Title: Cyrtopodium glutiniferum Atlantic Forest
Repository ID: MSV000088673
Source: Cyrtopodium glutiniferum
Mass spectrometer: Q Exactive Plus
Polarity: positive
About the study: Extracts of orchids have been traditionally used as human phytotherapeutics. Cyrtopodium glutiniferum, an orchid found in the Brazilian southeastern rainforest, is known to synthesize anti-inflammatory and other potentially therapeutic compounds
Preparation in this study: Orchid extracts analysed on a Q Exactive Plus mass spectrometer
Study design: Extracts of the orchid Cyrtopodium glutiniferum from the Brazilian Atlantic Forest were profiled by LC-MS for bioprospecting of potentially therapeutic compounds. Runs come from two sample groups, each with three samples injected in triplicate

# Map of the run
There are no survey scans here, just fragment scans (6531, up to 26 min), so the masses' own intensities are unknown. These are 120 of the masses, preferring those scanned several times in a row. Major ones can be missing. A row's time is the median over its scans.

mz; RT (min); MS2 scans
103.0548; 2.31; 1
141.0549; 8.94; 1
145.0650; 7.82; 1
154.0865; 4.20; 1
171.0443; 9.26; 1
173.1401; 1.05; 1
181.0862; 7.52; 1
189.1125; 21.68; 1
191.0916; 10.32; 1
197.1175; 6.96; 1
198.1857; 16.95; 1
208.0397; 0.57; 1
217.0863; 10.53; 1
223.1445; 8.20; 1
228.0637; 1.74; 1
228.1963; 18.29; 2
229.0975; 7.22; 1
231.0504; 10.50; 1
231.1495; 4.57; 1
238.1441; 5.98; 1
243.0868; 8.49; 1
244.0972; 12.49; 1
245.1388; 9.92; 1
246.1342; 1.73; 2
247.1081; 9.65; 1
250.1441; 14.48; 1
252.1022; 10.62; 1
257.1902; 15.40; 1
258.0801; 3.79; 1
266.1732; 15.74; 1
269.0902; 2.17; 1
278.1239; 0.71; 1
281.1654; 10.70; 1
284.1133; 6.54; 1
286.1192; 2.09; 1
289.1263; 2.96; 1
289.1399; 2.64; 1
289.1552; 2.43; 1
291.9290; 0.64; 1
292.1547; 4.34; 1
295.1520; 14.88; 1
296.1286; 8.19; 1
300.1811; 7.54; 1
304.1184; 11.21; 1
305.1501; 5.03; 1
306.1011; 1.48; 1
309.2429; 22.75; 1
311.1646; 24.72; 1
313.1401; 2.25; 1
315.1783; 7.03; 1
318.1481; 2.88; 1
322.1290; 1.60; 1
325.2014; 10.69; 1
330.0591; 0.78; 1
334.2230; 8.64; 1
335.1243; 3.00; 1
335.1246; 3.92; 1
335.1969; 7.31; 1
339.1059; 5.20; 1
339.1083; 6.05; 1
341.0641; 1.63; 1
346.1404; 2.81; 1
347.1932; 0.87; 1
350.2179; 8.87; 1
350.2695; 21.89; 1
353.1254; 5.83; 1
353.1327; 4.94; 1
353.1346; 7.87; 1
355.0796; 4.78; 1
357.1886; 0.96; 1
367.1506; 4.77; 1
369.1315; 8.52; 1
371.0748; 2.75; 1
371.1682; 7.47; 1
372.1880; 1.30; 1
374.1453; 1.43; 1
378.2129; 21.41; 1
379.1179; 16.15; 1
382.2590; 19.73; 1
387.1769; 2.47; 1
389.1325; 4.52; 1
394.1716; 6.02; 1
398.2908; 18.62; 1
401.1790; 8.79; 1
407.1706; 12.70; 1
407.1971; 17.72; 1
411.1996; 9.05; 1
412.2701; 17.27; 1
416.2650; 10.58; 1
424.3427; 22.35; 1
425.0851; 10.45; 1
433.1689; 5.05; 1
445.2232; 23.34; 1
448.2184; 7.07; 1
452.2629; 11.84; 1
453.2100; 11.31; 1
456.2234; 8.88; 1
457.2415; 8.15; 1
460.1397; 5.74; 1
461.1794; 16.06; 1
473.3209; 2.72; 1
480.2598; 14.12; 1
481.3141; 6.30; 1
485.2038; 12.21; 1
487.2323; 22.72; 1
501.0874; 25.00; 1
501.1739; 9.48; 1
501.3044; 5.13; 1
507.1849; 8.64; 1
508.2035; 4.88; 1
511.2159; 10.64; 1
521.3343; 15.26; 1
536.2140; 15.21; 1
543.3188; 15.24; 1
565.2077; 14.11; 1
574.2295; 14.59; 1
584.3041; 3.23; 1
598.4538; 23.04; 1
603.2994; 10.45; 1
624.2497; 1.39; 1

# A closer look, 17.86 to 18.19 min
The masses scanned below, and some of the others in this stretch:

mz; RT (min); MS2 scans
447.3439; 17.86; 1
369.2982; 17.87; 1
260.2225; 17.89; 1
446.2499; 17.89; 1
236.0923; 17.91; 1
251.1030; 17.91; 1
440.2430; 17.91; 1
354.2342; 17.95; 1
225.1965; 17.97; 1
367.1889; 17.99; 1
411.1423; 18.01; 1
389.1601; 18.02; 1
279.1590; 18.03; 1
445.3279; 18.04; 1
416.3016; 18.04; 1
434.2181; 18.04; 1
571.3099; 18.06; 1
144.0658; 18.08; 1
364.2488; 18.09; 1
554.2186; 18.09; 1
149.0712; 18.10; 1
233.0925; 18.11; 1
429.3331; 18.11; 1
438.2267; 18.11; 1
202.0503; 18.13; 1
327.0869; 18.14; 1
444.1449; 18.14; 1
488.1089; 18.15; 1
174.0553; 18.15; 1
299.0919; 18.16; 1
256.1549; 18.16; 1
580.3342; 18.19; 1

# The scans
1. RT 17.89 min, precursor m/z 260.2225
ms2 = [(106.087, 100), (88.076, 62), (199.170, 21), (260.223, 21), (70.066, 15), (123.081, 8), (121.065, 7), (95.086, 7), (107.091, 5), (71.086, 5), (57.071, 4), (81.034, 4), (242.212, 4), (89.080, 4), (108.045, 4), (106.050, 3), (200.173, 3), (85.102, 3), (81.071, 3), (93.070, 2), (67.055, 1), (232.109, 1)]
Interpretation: Likely N,N-bis(2-hydroxyethyl)decanamide, CCCCCCCCCC(=O)N(CCO)CCO (C14H29NO3, [M+H]+).
Assigned peaks:
260.223 precursor
199.170 C12H23O2+ (C2H7NO lost)
123.081 C8H11O+
121.065 C8H9O+
106.087 C4H12NO2+ (piece *N(CCO)CCO)
95.086 C7H11+
88.076 C4H10NO+ (C10H20O2 lost)
81.034 C5H5O+
71.086 C5H11+ (piece *CCCCC)
70.066 C4H8N+ (C10H22O3 lost)
57.071 C4H9+ (piece *CCCC)
Ranked candidates for C14H29NO3 [M+H]+:
N,N-bis(2-hydroxyethyl)decanamide, CCCCCCCCCC(=O)N(CCO)CCO, p=76%
other, p=24%

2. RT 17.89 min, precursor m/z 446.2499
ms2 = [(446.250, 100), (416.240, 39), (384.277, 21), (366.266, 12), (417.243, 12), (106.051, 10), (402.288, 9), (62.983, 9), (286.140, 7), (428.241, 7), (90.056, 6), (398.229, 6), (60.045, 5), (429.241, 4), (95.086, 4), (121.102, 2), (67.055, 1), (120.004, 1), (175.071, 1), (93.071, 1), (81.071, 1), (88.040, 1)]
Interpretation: Precursor loses H2O to 428.241, CH2O to 416.240. Low-mass fragments fit 106.051 C3H8NO3+, 95.086 C7H11+, 90.056 C3H8NO2+. No formula scored well. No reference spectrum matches.

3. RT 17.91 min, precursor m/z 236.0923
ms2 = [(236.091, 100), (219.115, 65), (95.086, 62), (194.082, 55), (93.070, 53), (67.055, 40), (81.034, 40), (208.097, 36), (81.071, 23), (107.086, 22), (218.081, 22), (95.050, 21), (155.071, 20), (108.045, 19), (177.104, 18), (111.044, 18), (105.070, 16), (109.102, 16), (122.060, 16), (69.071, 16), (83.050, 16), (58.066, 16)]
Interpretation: Precursor loses H2O to 218.081, CO to 208.097, C2H2O to 194.082. Low-mass fragments fit 155.071 C8H11O3+, 122.060 C7H8NO+, 111.044 C6H7O2+, 109.102 C8H13+, 108.045 C6H6NO+, 107.086 C8H11+, 105.070 C8H9+, 95.086 C7H11+, 95.050 C6H7O+, 93.070 C7H9+, 83.050 C5H7O+, 81.071 C6H9+, 81.034 C5H5O+, 69.071 C5H9+, 67.055 C5H7+. No formula scored well. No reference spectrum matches.

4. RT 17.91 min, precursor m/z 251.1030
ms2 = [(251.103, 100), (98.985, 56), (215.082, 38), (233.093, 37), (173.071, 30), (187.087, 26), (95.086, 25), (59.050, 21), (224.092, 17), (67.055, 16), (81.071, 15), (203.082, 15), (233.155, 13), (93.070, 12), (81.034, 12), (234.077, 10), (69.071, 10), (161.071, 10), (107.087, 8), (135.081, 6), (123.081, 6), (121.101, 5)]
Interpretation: Ion formula probably C12H15N2O4+.
Assigned peaks:
251.103 precursor
234.077 C12H12NO4+ (NH3 lost)
233.093 C12H13N2O3+ (H2O lost)
224.092 C11H14NO4+ (HCN lost)
215.082 C12H11N2O2+ (2 H2O lost)
203.082 C11H11N2O2+ (CH4O2 lost)
187.087 C11H11N2O+ (CH2O2 + H2O lost)
173.071 C10H9N2O+ (C2H6O3 lost)
161.071 C9H9N2O+ (C3H6O3 lost)
135.081 C9H11O+ (C3H4N2O3 lost)
123.081 C8H11O+ (C4H4N2O3 lost)
121.101 C9H13+ (C3H2N2O4 lost)
107.087 C8H11+ (C4H4N2O4 lost)
95.086 C7H11+ (C5H4N2O4 lost)
93.070 C7H9+ (C5H6N2O4 lost)
81.071 C6H9+ (C6H6N2O4 lost)
81.034 C5H5O+ (C7H10N2O3 lost)
69.071 C5H9+ (C7H6N2O4 lost)
67.055 C5H7+ (C7H8N2O4 lost)
59.050 C3H7O+ (C9H8N2O3 lost)
Ranked candidates for C12H14N2O4 [M+H]+:
2-(furan-2-yl)-5-(2S,3S,4-trihydroxybutyl)pyrazine, OCC(O)C(O)Cc1cnc(-c2ccco2)cn1, p=10%
2-(furan-2-yl)-6-(2S,3S,4-trihydroxybutyl)pyrazine, OCC(O)C(O)Cc1cncc(-c2ccco2)n1, p=10%
other, p=80%

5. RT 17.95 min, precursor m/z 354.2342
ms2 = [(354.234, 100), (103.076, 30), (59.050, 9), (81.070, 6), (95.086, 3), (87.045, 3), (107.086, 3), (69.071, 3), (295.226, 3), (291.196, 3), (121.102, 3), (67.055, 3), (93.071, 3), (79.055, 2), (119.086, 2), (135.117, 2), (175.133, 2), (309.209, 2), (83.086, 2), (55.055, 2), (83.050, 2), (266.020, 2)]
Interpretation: Low-mass fragments fit 135.117 C10H15+, 121.102 C9H13+, 119.086 C9H11+, 107.086 C8H11+, 103.076 C5H11O2+, 95.086 C7H11+, 93.071 C7H9+, 87.045 C4H7O2+, 83.086 C6H11+, 81.070 C6H9+, 79.055 C6H7+, 69.071 C5H9+, 67.055 C5H7+, 59.050 C3H7O+. No formula scored well. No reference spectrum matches.

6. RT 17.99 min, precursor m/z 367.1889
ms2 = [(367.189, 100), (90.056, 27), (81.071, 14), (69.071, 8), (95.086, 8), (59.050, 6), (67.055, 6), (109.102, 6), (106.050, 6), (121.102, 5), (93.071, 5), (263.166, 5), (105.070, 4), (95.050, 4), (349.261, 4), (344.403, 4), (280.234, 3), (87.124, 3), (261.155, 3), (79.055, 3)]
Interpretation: Ion formula probably C18H32KO5+. Another ion of the same compound would help confirm this.
Assigned peaks:
367.189 precursor
263.166 C16H23O3+
121.102 C9H13+
109.102 C8H13+
105.070 C8H9+
95.086 C7H11+
95.050 C6H7O+
93.071 C7H9+
81.071 C6H9+
79.055 C6H7+
69.071 C5H9+
67.055 C5H7+
59.050 C3H7O+

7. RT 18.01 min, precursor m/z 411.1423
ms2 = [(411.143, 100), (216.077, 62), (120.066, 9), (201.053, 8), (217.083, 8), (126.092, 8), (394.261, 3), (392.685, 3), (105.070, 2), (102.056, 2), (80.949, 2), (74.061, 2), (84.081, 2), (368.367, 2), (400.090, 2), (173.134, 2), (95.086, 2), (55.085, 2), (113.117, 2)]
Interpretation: Likely formula C21H24O7 ([M+Na]+, ion C21H24NaO7+).
Assigned peaks:
411.143 precursor
216.077 C11H13NaO3+•
201.053 C10H10NaO3+
Ranked candidates for C21H24O7 [M+Na]+:
C=CCc1cc(OC)c(OC(C)C(O)c2cc(O)c3c(c2)OCO3)c(OC)c1 (in silico), p=6%
C=CCc1cc(OC)c(OC(CO)C(=O)c2ccc(O)c(OC)c2)c(OC)c1 (in silico), p=3%
C=CCc1cc(OC)c(OC(C)C(O)c2cc3c(cc2O)OCO3)c(OC)c1 (in silico), p=3%
other, p=88%

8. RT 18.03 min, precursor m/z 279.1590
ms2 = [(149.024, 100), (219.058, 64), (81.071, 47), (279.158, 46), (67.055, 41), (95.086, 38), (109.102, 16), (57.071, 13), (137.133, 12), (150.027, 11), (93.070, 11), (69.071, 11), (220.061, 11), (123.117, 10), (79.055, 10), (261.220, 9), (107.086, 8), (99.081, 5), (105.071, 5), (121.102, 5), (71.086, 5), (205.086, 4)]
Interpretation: [M+H]+ of C16H22O4; a weak lead is Dibutyl phthalate, CCCCOC(=O)c1ccccc1C(=O)OCCCC or something close to it. A better scan would help confirm this.
Assigned peaks:
279.158 precursor
149.024 C8H5O3+ (C8H18O lost)
137.133 C10H17+ (C6H6O4 lost)
123.117 C9H15+ (C7H8O4 lost)
121.102 C9H13+ (C7H10O4 lost)
109.102 C8H13+ (C8H10O4 lost)
107.086 C8H11+ (C8H12O4 lost)
105.071 C8H9+ (C8H14O4 lost)
99.081 C6H11O+ (C10H12O3 lost)
95.086 C7H11+ (C9H12O4 lost)
93.070 C7H9+ (C9H14O4 lost)
81.071 C6H9+ (C10H14O4 lost)
79.055 C6H7+
71.086 C5H11+
69.071 C5H9+
67.055 C5H7+
57.071 C4H9+

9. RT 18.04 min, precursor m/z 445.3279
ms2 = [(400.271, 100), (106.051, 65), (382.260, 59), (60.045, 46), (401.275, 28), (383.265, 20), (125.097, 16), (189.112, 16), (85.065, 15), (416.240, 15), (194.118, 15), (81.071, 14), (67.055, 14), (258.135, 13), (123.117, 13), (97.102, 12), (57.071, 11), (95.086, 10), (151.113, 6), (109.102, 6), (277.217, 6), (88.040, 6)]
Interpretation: Likely formula C23H41NO6 ([M+NH4]+, ion C23H45N2O6+).
Assigned peaks:
400.271 C21H38NO6+ (C2H7N lost)
382.260 C21H36NO5+
258.135 C12H20NO5+ (C11H25NO lost)
194.118 C11H16NO2+
189.112 C9H17O4+
151.113 C10H15O+
125.097 C8H13O+
123.117 C9H15+
109.102 C8H13+
106.051 C3H8NO3+
97.102 C7H13+
95.086 C7H11+
88.040 C3H6NO2+
85.065 C5H9O+
81.071 C6H9+
67.055 C5H7+
60.045 C2H6NO+
57.071 C4H9+

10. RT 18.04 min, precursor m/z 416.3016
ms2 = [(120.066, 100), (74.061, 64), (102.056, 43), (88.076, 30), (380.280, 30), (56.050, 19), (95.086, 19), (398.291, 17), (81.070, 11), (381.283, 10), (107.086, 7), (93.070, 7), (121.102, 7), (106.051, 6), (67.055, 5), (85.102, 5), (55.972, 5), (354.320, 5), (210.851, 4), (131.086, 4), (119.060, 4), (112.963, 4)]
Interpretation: Likely formula C22H41NO6 ([M+H]+, ion C22H42NO6+). Likely class: Carboxylic acids and derivatives.
Assigned peaks:
131.086 C10H11+
121.102 C9H13+
120.066 C4H10NO3+
107.086 C8H11+
106.051 C3H8NO3+
102.056 C4H8NO2+
95.086 C7H11+
93.070 C7H9+
88.076 C4H10NO+
85.102 C6H13+
81.070 C6H9+
74.061 C3H8NO+
67.055 C5H7+
56.050 C3H6N+

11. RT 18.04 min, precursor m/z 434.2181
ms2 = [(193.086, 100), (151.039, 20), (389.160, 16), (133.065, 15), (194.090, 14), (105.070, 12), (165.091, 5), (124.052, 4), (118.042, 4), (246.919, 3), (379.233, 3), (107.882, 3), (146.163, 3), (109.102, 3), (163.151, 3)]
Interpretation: Likely formula C23H28O7 ([M+NH4]+, ion C23H32NO7+).
Assigned peaks:
193.086 C11H13O3+
165.091 C10H13O2+
151.039 C8H7O3+
133.065 C9H9O+
105.070 C8H9+
Ranked candidates for C23H28O7 [M+NH4]+:
C=CCc1cc(OC)c(OC(C)C(OC(C)=O)c2ccc(O)c(OC)c2)c(OC)c1, p=6%
C=CCc1cc(OC)c(OC(C)C(=O)c2cc(OC)c(OC)c(OC)c2)c(OC)c1, p=4%
other, p=90%

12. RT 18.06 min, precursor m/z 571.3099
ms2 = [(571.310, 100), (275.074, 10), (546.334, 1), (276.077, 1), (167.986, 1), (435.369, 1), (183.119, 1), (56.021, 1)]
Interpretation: Ion formula probably C27H48NaO11+. A better scan would help confirm this.

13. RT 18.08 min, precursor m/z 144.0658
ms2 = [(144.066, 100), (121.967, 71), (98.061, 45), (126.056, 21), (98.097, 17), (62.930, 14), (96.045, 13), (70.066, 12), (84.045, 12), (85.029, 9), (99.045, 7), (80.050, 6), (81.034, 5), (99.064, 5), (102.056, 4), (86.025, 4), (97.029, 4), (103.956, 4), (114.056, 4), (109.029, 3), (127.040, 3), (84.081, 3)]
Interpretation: Ion formula C6H10NO3+; adduct and structure open.
Assigned peaks:
144.066 precursor
127.040 C6H7O3+ (NH3 lost)
126.056 C6H8NO2+ (H2O lost)
114.056 C5H8NO2+ (CH2O lost)
109.029 C6H5O2+ (H2O + NH3 lost)
102.056 C4H8NO2+ (C2H2O lost)
99.045 C5H7O2+ (CH3NO lost)
98.061 C5H8NO+ (CH2O2 lost)
97.029 C5H5O2+ (CH5NO lost)
96.045 C5H6NO+ (CH4O2 lost)
86.025 C3H4NO2+ (C3H6O lost)
85.029 C4H5O2+ (C2H5NO lost)
84.045 C4H6NO+ (C2H4O2 lost)
81.034 C5H5O+ (CH5NO2 lost)
80.050 C5H6N+ (CH2O2 + H2O lost)
70.066 C4H8N+ (C2H2O3 lost)

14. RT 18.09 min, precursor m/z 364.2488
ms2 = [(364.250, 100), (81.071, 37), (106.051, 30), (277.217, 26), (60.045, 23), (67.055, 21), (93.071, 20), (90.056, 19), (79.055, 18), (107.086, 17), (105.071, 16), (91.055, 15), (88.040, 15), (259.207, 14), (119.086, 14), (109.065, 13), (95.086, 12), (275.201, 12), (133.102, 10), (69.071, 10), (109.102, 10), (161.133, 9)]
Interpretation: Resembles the [M+H]+ spectrum of FA 18:3 amide of serine (m/z 366.2639); the precursor differs by -H2. Likely C21H33NO4, observed as [M+H]+. The scaffold is a hypothesis.
Assigned peaks:
364.250 precursor
161.133 C12H17+
133.102 C10H13+
119.086 C9H11+
109.102 C8H13+
109.065 C7H9O+
107.086 C8H11+
106.051 C3H8NO3+
105.071 C8H9+
95.086 C7H11+
93.071 C7H9+
91.055 C7H7+
88.040 C3H6NO2+
81.071 C6H9+
79.055 C6H7+
69.071 C5H9+
67.055 C5H7+
60.045 C2H6NO+

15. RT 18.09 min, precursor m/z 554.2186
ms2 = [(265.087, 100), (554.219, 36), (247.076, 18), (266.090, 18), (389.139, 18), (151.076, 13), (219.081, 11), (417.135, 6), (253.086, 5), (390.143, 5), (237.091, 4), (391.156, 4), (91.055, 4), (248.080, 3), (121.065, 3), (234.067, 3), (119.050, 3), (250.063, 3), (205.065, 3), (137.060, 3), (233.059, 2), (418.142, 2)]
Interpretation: Ion formula probably C33H32NO7+.
Assigned peaks:
554.219 precursor
417.135 C25H21O6+ (C8H11NO lost)
391.156 C24H23O5+ (C9H9NO2 lost)
389.139 C24H21O5+ (C9H11NO2 lost)
265.087 C17H13O3+
253.086 C16H13O3+
247.076 C17H11O2+
219.081 C16H11O+
151.076 C9H11O2+

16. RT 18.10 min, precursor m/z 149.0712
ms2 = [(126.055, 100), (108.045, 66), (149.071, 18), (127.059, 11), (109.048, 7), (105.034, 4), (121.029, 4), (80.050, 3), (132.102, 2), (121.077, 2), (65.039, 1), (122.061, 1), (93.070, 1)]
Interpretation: Ion formula probably C8H9N2O+. Some main peaks are unassigned, so the spectrum may be mixed.

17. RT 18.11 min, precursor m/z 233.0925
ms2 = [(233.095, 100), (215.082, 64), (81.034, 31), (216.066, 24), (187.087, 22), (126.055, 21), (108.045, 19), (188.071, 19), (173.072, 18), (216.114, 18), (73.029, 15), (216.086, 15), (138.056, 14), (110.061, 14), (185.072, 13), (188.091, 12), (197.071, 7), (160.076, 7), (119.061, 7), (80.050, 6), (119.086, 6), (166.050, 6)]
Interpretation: Precursor loses NH3 to 216.066, H2O to 215.082, CH3NO to 188.071, CH2O2 to 187.087. Low-mass fragments fit 160.076 C10H10NO+, 138.056 C7H8NO2+, 126.055 C6H8NO2+, 119.086 C9H11+, 119.061 C7H7N2+, 110.061 C6H8NO+, 108.045 C6H6NO+, 80.050 C5H6N+, 73.029 C3H5O2+. No formula scored well. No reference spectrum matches.

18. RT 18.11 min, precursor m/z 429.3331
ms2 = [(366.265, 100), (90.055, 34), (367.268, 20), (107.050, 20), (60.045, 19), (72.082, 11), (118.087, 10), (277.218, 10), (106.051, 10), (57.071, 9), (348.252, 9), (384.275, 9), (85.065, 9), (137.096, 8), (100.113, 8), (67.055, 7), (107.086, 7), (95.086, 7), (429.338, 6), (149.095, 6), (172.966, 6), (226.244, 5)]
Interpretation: Likely formula C23H41NO5 ([M+NH4]+, ion C23H45N2O5+).

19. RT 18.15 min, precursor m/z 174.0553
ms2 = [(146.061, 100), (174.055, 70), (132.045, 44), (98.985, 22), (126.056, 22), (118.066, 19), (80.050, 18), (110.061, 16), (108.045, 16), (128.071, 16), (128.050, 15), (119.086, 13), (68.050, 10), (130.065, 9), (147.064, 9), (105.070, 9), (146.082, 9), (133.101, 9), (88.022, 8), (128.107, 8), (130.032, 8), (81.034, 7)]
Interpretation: Ion formula C10H8NO2+; adduct and structure open.
Assigned peaks:
174.055 precursor
146.061 C9H8NO+ (CO lost)
132.045 C8H6NO+ (C2H2O lost)
130.065 C9H8N+ (CO2 lost)
128.050 C9H6N+ (CH2O2 lost)
118.066 C8H8N+ (C2O2 lost)
108.045 C6H6NO+ (C4H2O lost)
81.034 C5H5O+ (C5H3NO lost)

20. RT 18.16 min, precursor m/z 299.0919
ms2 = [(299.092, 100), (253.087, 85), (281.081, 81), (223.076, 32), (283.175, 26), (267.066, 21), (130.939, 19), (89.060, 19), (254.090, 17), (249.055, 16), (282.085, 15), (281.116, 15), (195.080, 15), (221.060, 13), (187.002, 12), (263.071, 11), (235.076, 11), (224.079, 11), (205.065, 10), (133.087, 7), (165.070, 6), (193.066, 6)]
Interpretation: Likely formula C17H14O5 ([M+H]+, ion C17H15O5+).
Assigned peaks:
299.092 precursor
281.081 C17H13O4+ (H2O lost)
267.066 C16H11O4+ (CH4O lost)
263.071 C17H11O3+ (2 H2O lost)
253.087 C16H13O3+ (CH2O2 lost)
235.076 C16H11O2+ (CH2O2 + H2O lost)
223.076 C15H11O2+ (C2H4O3 lost)
205.065 C15H9O+ (C2H6O4 lost)
195.080 C14H11O+ (C3H4O4 lost)
193.066 C14H9O+ (C3H6O4 lost)
165.070 C13H9+ (C4H6O5 lost)

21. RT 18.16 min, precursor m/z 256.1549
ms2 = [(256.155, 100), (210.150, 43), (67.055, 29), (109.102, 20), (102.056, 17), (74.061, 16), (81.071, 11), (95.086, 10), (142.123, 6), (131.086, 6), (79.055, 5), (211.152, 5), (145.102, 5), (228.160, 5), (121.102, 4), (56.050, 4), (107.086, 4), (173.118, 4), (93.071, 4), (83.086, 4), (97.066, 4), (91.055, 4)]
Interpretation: Ion formula C13H22NO4+; adduct and structure open. Likely class: Carboxylic acids and derivatives.
Assigned peaks:
256.155 precursor
228.160 C12H22NO3+ (CO lost)
210.150 C12H20NO2+ (CH2O2 lost)
173.118 C9H17O3+ (C4H5NO lost)
145.102 C11H13+
142.123 C8H16NO+ (C5H6O3 lost)
131.086 C10H11+
121.102 C9H13+ (C4H9NO4 lost)
109.102 C8H13+ (C5H9NO4 lost)
107.086 C8H11+ (C5H11NO4 lost)
102.056 C4H8NO2+ (C9H14O2 lost)
97.066 C6H9O+ (C7H13NO3 lost)
95.086 C7H11+ (C6H11NO4 lost)
93.071 C7H9+ (C6H13NO4 lost)
91.055 C7H7+ (C6H15NO4 lost)
83.086 C6H11+ (C7H11NO4 lost)
81.071 C6H9+ (C7H13NO4 lost)
79.055 C6H7+ (C7H15NO4 lost)
74.061 C3H8NO+ (C10H14O3 lost)
67.055 C5H7+ (C8H15NO4 lost)
56.050 C3H6N+

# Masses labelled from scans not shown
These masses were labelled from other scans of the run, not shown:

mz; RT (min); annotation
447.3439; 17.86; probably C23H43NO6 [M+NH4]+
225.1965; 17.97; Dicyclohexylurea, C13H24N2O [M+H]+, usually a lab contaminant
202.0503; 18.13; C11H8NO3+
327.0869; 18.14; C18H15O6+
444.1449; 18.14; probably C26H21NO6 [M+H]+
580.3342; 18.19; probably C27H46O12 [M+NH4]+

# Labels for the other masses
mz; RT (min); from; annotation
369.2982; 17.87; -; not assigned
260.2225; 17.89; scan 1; likely N,N-bis(2-hydroxyethyl)decanamide, C14H29NO3 [M+H]+, usually a lab contaminant
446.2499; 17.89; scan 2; not assigned
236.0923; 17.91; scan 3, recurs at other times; not assigned (perhaps background, or a peak's tail)
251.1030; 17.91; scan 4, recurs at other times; tentatively C12H15N2O4+ (perhaps background, or a peak's tail)
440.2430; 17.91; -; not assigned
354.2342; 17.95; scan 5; not assigned
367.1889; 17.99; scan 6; tentatively C18H32KO5+
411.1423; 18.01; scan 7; probably C21H24O7 [M+Na]+
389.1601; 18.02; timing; probably [M+H]+ of the molecule that gives 411.1423 (C21H24O7)
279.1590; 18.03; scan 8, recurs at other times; tentatively Dibutyl phthalate or an isomer, C16H22O4 [M+H]+, usually a lab contaminant (perhaps background, or a peak's tail)
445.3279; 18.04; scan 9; probably C23H41NO6 [M+NH4]+
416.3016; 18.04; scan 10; probably C22H41NO6 [M+H]+
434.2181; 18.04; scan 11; probably C23H28O7 [M+NH4]+
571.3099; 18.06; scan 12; tentatively C27H48NaO11+
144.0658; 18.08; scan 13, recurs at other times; C6H10NO3+ (perhaps background, or a peak's tail)
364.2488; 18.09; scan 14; probably C21H33NO4 [M+H]+
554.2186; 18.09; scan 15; tentatively C33H32NO7+
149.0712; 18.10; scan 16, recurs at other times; tentatively C8H9N2O+ (the spectrum may be mixed) (perhaps background, or a peak's tail)
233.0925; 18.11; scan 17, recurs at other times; not assigned (perhaps background, or a peak's tail)
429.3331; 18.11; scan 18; probably C23H41NO5 [M+NH4]+
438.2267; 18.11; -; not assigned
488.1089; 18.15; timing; probably [M+2Na-H]+ of the molecule that gives 444.1449 (C26H21NO6)
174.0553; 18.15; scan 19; C10H8NO2+
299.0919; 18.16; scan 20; probably C17H14O5 [M+H]+
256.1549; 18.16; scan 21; C13H22NO4+

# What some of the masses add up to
- At 18.01 min, 2 masses probably come from one molecule, C21H24O7: 411.1423 [M+Na]+ and 389.1601 [M+H]+.
- At 18.14 min, 2 masses probably come from one molecule, C26H21NO6: 444.1449 [M+H]+ and 488.1089 [M+2Na-H]+.